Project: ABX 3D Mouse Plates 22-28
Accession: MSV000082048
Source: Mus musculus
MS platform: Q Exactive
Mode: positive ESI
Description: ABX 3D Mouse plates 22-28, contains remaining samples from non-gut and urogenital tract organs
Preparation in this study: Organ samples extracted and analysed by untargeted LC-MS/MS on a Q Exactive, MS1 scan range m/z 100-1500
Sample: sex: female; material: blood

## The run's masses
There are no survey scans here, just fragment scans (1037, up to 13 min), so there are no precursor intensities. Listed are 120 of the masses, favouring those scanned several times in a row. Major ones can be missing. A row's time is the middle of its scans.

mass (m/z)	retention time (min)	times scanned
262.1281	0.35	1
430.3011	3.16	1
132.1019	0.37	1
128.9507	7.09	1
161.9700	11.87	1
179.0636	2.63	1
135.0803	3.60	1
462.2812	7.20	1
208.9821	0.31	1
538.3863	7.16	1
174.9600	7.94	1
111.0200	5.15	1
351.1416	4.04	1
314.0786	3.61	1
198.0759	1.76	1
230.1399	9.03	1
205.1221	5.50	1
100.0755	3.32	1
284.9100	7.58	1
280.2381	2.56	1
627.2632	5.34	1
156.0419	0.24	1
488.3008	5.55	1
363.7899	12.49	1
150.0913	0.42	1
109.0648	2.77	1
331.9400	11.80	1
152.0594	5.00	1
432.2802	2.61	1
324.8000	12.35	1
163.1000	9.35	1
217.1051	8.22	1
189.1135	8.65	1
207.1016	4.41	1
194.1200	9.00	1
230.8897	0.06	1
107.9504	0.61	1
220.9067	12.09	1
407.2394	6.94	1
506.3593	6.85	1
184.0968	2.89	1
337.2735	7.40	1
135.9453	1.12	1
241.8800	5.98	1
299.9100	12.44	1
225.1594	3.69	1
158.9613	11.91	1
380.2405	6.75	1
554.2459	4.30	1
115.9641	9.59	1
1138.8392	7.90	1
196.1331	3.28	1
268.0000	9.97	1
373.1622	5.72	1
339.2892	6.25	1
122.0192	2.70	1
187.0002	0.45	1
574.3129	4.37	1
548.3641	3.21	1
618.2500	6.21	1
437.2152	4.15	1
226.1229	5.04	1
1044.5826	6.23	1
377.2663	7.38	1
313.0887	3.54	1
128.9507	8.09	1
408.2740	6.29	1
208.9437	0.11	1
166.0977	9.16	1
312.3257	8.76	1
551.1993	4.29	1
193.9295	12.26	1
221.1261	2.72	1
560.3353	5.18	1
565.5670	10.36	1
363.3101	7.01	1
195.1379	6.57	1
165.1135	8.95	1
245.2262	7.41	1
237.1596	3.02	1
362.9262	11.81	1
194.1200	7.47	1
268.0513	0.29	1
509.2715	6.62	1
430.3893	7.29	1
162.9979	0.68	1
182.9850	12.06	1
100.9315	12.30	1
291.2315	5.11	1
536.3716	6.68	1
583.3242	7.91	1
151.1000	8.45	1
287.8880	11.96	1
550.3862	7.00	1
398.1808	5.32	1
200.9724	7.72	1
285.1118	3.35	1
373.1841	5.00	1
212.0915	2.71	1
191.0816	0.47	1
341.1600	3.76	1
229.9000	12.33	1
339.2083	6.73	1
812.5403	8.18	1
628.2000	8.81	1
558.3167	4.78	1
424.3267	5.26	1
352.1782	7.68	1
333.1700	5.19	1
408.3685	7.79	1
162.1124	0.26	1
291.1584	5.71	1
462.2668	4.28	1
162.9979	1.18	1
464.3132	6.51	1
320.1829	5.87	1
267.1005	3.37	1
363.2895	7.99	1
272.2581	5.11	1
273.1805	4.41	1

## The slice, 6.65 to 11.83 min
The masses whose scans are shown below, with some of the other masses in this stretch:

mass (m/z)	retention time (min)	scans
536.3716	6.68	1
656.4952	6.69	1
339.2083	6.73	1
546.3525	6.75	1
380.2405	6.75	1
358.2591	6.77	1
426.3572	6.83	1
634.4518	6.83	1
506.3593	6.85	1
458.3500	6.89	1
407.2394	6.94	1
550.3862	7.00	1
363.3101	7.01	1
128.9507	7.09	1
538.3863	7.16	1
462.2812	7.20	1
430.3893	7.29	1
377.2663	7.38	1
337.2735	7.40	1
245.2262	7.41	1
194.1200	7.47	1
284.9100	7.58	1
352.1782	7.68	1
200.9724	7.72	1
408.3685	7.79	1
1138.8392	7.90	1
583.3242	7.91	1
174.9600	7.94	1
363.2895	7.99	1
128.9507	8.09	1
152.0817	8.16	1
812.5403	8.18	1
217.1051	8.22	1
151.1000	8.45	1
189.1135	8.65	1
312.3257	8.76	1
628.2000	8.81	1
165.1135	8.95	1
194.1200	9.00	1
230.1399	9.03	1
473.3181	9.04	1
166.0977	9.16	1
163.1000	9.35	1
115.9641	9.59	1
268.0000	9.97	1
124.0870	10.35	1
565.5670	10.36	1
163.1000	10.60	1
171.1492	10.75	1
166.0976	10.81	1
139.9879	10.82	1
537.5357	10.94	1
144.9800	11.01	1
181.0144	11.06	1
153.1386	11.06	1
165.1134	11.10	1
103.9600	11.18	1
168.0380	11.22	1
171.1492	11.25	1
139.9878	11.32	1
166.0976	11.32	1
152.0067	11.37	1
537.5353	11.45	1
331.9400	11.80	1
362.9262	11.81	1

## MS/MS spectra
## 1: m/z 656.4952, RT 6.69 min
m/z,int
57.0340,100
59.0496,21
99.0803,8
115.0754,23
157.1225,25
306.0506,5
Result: C33H70NO11+; most likely C33H66O11 as [M+NH4]+. No structure assigned. (p = 0.96).
Ranked candidates for C33H66O11 [M+NH4]+:
  C=CCOCC(C)OCC(C)OCC(C)OCC(C)OCC(C)OCC(C)OCC(C)OCC(C)OCC(C)OCC(C)O (in silico): 0.10
  C=CCOC(C)COC(C)COC(C)COC(C)COC(C)COC(C)COC(C)COC(C)COC(C)COC(C)CO (in silico): 0.08
  CCC(C)(C)C(=O)OCC(C)OCC(C)OCC(C)OCC(C)OCC(C)OCC(C)OCC(C)OCC(C)OCC(C)O: 0.03
  C=CCOCCCOCCCOCCCOCCCOCCCOCCCOCCCOCCCOCCCOCC(C)O: 0.03
  something else: 0.76
Assigned peaks:
  57.0340 = C3H5O+
  59.0496 = C3H7O+
  99.0803 = C6H11O+
  115.0754 = C6H11O2+
  157.1225 = C9H17O2+

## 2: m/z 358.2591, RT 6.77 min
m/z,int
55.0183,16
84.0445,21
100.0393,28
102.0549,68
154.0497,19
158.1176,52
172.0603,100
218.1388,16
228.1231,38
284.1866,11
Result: C19H36NO5+; most likely C19H35NO5 as [M+H]+. No structure assigned. (p = 0.92). Likely class: Carboxylic acids and derivatives.
Assigned peaks:
  55.0183 = C3H3O+
  84.0445 = C4H6NO+
  100.0393 = C4H6NO2+
  102.0549 = C4H8NO2+
  154.0497 = C7H8NO3+
  158.1176 = C8H16NO2+
  172.0603 = C7H10NO4+
  218.1388 = C10H20NO4+
  228.1231 = C11H18NO4+
  284.1866 = C15H26NO4+ (loss of C4H10O)

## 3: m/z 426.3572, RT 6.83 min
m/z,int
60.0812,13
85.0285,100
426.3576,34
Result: The ion is C25H48NO4+. (p = 1.00).
Assigned peaks:
  60.0812 = C3H10N+
  85.0285 = C4H5O2+
  426.3576 = C25H48NO4+ precursor

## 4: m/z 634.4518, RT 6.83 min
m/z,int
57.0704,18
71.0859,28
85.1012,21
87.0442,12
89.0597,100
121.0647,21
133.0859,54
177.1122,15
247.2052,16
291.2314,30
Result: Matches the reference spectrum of Nonoxynol-9. Formula C33H60O10, ion [M+NH4]+, structure CCCCCCCCCc1ccc(OCCOCCOCCOCCOCCOCCOCCOCCOCCO)cc1.
Assigned peaks:
  57.0704 = C4H9+ (piece *CCCC)
  71.0859 = C5H11+ (piece *CCCCC)
  85.1012 = C6H13+ (piece *CCCCCC)
  87.0442 = C4H7O2+
  89.0597 = C4H9O2+ (piece *CCOCCO)
  121.0647 = C8H9O+
  133.0859 = C6H13O3+ (piece *CCOCCOCCO)
  177.1122 = C8H17O4+ (piece *CCOCCOCCOCCO)
  247.2052 = C17H27O+ (piece *CCOc1ccc(CCCCCCCCC)cc1)
  291.2314 = C19H31O2+ (piece *CCOCCOc1ccc(CCCCCCCCC)cc1)

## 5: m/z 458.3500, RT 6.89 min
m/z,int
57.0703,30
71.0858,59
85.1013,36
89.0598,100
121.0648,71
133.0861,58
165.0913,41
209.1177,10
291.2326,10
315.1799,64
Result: Fragments with one fitting formula: 165.0913 C10H13O2+, 133.0861 C6H13O3+, 121.0648 C8H9O+, 89.0598 C4H9O2+, 85.1013 C6H13+, 71.0858 C5H11+, 57.0703 C4H9+. Often a marker: 133.0861 (polyethylene glycol unit), 89.0598 (polyethylene glycol unit); isomers are possible. Formula: undetermined. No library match.

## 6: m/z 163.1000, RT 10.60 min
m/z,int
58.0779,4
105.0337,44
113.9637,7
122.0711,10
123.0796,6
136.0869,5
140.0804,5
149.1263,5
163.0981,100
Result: C8H11N4+; most likely C8H10N4 as [M+H]+. No structure assigned.

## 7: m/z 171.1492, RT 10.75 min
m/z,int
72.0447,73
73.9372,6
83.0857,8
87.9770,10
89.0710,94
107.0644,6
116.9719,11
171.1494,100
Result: C9H19N2O+; most likely C9H18N2O as [M+H]+. No structure assigned. (p = 0.88).
Ranked candidates for C9H18N2O [M+H]+:
  3-Cyclohexyl-1,1-dimethylurea, CN(C)C(=O)NC1CCCCC1: 0.19
  something else: 0.81
Assigned peaks:
  72.0447 = C3H6NO+ (loss of C6H13N)
  83.0857 = C6H11+ (loss of C3H8N2O)
  89.0710 = C3H9N2O+ (loss of C6H10)
  171.1494 = C9H19N2O+ precursor

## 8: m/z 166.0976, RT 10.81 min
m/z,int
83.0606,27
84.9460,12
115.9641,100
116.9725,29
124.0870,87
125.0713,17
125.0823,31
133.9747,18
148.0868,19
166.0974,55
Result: The ion is C8H12N3O+. A better scan would help confirm this.

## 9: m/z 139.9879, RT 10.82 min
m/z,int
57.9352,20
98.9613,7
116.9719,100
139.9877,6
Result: Likely inorganic or metal-containing ion. (p = 0.80)

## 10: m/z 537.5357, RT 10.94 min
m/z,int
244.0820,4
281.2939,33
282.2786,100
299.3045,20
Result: Likely N-[2-(hexadecanoylamino)ethyl]hexadecanamide, CCCCCCCCCCCCCCCC(=O)NCCNC(=O)CCCCCCCCCCCCCCC or a close isomer (C34H68N2O2, [M+H]+). (p = 0.73).
Assigned peaks:
  282.2786 = C18H36NO+

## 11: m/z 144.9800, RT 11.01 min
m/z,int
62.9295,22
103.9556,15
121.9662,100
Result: Likely inorganic or metal-containing ion. A better scan would help confirm this. (p = 0.78)

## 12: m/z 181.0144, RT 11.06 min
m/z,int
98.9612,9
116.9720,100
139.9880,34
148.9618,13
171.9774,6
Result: Likely inorganic or metal-containing ion. (p = 0.80)

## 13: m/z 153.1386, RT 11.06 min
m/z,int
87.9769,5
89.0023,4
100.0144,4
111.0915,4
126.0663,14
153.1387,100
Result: Tentative composition C9H17N2+. A better scan would help confirm this.

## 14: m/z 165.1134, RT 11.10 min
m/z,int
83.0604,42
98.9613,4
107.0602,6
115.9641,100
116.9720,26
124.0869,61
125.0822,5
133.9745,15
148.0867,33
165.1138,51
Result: Tentative composition C8H13N4+.

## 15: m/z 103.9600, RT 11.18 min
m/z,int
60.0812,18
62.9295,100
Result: Likely inorganic or metal-containing ion. A better scan would help confirm this. (p = 0.78)

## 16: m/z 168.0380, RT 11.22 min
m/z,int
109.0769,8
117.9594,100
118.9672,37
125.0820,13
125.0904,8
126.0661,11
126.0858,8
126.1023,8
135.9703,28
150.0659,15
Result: Formula: undetermined. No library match.

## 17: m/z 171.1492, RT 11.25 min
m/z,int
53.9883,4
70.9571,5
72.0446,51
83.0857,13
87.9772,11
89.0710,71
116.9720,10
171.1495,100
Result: C9H19N2O+; most likely C9H18N2O as [M+H]+. No structure assigned. (p = 0.88).
Ranked candidates for C9H18N2O [M+H]+:
  3-Cyclohexyl-1,1-dimethylurea, CN(C)C(=O)NC1CCCCC1: 0.19
  something else: 0.81
Assigned peaks:
  72.0446 = C3H6NO+ (loss of C6H13N)
  83.0857 = C6H11+ (loss of C3H8N2O)
  89.0710 = C3H9N2O+ (loss of C6H10)
  171.1495 = C9H19N2O+ precursor

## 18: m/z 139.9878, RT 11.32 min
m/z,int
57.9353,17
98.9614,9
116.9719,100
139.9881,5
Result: Likely inorganic or metal-containing ion. (p = 0.80)

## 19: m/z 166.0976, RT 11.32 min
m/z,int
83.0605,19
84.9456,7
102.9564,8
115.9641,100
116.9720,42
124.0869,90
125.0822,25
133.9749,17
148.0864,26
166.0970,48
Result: The ion is C8H12N3O+. A better scan would help confirm this.

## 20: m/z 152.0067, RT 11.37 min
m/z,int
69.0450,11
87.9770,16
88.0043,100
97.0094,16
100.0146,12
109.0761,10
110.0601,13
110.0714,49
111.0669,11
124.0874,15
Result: Formula: undetermined. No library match.

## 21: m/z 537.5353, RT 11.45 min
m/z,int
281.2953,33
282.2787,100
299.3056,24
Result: Likely N-[2-(hexadecanoylamino)ethyl]hexadecanamide, CCCCCCCCCCCCCCCC(=O)NCCNC(=O)CCCCCCCCCCCCCCC or a close isomer (C34H68N2O2, [M+H]+). (p = 0.73).
Assigned peaks:
  281.2953 = C18H37N2+
  282.2787 = C18H36NO+
  299.3056 = C18H39N2O+

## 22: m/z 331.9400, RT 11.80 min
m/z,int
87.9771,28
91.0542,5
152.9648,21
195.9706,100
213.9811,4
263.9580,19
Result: Likely inorganic or metal-containing ion. (p = 0.80)

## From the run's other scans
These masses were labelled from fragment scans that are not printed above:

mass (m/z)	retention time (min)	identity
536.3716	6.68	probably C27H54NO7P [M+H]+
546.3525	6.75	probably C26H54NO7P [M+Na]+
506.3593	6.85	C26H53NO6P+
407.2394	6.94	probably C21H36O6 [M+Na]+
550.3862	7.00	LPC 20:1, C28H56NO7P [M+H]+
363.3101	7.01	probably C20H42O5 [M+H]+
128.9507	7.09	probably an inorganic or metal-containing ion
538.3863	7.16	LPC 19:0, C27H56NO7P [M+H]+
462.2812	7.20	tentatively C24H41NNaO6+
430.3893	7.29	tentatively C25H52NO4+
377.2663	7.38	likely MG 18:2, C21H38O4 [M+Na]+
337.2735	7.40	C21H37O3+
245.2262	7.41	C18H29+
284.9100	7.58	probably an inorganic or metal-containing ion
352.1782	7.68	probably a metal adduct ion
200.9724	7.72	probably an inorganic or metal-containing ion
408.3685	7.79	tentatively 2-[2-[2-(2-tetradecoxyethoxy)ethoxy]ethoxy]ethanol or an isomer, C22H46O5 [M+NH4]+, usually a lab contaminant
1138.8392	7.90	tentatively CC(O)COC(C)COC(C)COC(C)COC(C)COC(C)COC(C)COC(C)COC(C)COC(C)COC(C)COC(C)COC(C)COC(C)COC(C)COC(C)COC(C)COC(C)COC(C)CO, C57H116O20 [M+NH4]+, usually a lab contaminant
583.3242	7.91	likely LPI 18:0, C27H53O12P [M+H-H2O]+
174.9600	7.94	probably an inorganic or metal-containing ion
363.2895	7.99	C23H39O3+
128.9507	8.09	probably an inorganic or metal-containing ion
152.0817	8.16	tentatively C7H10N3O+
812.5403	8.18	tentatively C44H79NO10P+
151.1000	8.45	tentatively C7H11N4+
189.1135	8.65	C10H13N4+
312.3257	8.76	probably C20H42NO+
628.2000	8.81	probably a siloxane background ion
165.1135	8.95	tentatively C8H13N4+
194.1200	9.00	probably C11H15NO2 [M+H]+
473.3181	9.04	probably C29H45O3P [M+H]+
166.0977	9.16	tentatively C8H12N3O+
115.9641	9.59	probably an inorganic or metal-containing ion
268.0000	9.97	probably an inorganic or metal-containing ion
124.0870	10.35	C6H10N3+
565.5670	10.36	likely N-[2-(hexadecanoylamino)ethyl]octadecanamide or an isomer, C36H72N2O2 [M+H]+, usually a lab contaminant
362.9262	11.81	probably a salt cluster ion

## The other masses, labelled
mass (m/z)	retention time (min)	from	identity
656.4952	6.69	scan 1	probably C33H66O11 [M+NH4]+
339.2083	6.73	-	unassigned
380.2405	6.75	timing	probably [M+Na]+ of the molecule that gives 358.2591 (C19H35NO5)
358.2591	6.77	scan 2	probably C19H35NO5 [M+H]+
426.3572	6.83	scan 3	C25H48NO4+
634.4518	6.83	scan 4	putatively Nonoxynol-9, C33H60O10 [M+NH4]+, usually a lab contaminant
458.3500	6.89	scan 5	unassigned
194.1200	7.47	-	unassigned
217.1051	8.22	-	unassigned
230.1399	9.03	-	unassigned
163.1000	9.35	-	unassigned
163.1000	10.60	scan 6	probably C8H10N4 [M+H]+
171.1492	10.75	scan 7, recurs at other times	probably C9H18N2O [M+H]+ (perhaps background, or a peak's tail)
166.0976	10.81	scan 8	probably C8H12N3O+
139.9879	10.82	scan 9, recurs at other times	probably an inorganic or metal-containing ion (perhaps background, or a peak's tail)
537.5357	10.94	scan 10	likely N-[2-(hexadecanoylamino)ethyl]hexadecanamide or an isomer, C34H68N2O2 [M+H]+, usually a lab contaminant
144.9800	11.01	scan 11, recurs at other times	probably an inorganic or metal-containing ion (perhaps background, or a peak's tail)
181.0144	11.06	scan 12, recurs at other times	probably an inorganic or metal-containing ion (perhaps background, or a peak's tail)
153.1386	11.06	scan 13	tentatively C9H17N2+
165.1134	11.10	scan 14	tentatively C8H13N4+
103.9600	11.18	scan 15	probably an inorganic or metal-containing ion
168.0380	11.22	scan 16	unassigned
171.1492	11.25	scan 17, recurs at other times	probably C9H18N2O [M+H]+ (perhaps background, or a peak's tail)
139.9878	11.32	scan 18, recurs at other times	probably an inorganic or metal-containing ion (perhaps background, or a peak's tail)
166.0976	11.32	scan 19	probably C8H12N3O+
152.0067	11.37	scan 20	unassigned
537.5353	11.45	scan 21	likely N-[2-(hexadecanoylamino)ethyl]hexadecanamide or an isomer, C34H68N2O2 [M+H]+, usually a lab contaminant
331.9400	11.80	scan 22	probably an inorganic or metal-containing ion

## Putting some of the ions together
- At 6.77 min, 2 masses probably come from one molecule, C19H35NO5: 358.2591 [M+H]+ and 380.2405 [M+Na]+.